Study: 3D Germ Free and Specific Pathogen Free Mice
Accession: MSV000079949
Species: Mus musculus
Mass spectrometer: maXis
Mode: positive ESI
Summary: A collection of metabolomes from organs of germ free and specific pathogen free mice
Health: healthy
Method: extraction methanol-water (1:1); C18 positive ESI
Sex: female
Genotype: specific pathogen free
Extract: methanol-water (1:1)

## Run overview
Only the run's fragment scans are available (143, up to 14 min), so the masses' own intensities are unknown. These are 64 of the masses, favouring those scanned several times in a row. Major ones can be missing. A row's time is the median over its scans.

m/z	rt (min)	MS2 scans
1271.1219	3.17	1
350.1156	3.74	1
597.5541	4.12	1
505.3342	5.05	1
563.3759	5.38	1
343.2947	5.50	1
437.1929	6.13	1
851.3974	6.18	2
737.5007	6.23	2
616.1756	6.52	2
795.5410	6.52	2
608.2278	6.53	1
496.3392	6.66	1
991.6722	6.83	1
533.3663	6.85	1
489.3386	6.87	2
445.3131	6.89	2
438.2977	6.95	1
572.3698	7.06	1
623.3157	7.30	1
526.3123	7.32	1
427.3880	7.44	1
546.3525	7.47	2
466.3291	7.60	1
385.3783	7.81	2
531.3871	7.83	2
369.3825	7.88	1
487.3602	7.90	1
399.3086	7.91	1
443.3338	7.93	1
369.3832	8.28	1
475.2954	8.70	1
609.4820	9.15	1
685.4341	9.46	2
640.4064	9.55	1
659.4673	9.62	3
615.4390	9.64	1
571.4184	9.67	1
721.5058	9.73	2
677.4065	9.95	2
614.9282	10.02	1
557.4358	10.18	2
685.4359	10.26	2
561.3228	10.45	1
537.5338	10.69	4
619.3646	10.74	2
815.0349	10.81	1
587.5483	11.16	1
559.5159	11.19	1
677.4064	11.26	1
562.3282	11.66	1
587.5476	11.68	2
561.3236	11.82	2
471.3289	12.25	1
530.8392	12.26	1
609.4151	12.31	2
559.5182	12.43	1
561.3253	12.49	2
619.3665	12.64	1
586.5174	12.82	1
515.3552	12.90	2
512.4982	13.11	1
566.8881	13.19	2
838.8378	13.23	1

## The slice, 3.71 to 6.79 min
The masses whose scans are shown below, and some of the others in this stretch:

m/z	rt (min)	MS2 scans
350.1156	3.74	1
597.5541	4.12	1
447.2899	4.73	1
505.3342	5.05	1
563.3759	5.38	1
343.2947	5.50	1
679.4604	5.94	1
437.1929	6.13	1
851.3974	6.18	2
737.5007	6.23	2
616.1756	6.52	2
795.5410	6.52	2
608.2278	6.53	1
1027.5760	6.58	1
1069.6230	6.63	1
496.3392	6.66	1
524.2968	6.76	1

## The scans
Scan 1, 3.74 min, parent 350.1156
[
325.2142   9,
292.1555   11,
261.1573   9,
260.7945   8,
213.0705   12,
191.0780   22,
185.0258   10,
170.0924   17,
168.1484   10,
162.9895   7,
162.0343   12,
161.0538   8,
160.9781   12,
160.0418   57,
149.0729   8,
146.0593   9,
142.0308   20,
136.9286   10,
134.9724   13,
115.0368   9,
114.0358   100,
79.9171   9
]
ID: Tentative composition C16H20N3O4S+.

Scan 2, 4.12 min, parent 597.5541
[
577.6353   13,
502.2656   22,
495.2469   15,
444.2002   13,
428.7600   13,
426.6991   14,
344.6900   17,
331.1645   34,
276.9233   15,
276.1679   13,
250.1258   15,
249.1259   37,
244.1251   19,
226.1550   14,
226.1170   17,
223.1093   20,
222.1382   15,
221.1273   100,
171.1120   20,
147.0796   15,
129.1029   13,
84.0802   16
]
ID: Fragments with one fitting formula: 129.1029 C6H13N2O+, 84.0802 C5H10N+.

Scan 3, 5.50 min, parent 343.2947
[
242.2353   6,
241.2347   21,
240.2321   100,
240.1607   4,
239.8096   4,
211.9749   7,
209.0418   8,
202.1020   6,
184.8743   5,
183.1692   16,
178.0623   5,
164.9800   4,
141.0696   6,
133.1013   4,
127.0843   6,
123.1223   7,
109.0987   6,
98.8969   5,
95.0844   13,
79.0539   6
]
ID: Ion formula C19H39N2O3+; adduct and structure open. This scan alone may not settle the call.
Peak assignments:
- 79.0539: C6H7+
- 133.1013: C10H13+
- 141.0696: C11H9+
- 240.2321: C15H30NO+

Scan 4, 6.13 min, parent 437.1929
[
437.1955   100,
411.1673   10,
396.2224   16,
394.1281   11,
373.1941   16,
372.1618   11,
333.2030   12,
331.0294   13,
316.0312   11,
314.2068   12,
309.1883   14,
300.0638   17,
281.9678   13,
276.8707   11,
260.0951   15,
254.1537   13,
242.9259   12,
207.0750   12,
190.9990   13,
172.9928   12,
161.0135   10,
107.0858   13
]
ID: Tentative composition C24H30NaO6+. This scan alone may not settle the call.

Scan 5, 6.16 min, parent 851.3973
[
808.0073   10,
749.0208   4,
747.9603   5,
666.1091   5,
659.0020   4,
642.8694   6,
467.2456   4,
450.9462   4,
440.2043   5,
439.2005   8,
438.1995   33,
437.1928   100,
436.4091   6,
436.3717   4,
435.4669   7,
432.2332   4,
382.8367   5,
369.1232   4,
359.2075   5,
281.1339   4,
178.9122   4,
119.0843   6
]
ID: Tentative composition C48H60NaO12+. This scan alone may not settle the call.
Peak assignments:
- 281.1339: C22H17+
- 359.2075: C18H31O7+
- 437.1928: C24H30NaO6+

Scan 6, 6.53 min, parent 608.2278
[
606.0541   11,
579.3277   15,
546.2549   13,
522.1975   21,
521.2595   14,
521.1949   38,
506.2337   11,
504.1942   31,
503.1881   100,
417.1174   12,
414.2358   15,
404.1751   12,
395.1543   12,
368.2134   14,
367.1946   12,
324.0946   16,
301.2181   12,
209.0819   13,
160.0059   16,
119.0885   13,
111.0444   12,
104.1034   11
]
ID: Fragments with one fitting formula: 111.0444 C6H7O2+.

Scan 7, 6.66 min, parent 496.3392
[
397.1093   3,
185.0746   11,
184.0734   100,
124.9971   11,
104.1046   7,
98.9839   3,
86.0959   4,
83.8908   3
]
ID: Ion formula C24H51NO7P+; adduct and structure open. Likely class: Glycerophospholipids. This scan alone may not settle the call.
Peak assignments:
- 86.0959: C5H12N+
- 184.0734: C5H15NO4P+

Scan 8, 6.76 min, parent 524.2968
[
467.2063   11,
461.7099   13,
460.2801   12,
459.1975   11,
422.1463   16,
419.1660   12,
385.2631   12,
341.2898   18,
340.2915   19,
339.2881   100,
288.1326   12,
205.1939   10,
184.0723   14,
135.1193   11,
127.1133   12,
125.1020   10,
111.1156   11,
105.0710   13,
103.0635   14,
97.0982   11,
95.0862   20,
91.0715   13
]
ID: Tentatively the lipid LPS 18:1 (C24H46NO9P, [M+H]+).
Peak assignments:
- 95.0862: C7H11+
- 184.0723: C5H15NO4P+
- 205.1939: C15H25+
- 339.2881: C21H39O3+

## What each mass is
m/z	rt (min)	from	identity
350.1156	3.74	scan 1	tentatively C16H20N3O4S+
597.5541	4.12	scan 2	unassigned
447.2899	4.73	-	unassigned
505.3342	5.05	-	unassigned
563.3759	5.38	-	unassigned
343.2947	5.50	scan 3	probably C19H39N2O3+
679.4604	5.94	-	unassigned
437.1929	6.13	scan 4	tentatively C24H30NaO6+
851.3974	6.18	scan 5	tentatively C48H60NaO12+
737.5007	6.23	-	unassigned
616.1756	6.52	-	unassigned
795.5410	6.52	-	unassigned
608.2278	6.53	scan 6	unassigned
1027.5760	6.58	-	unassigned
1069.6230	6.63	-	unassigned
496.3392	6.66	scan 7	probably C24H51NO7P+
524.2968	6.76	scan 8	tentatively LPS 18:1, C24H46NO9P [M+H]+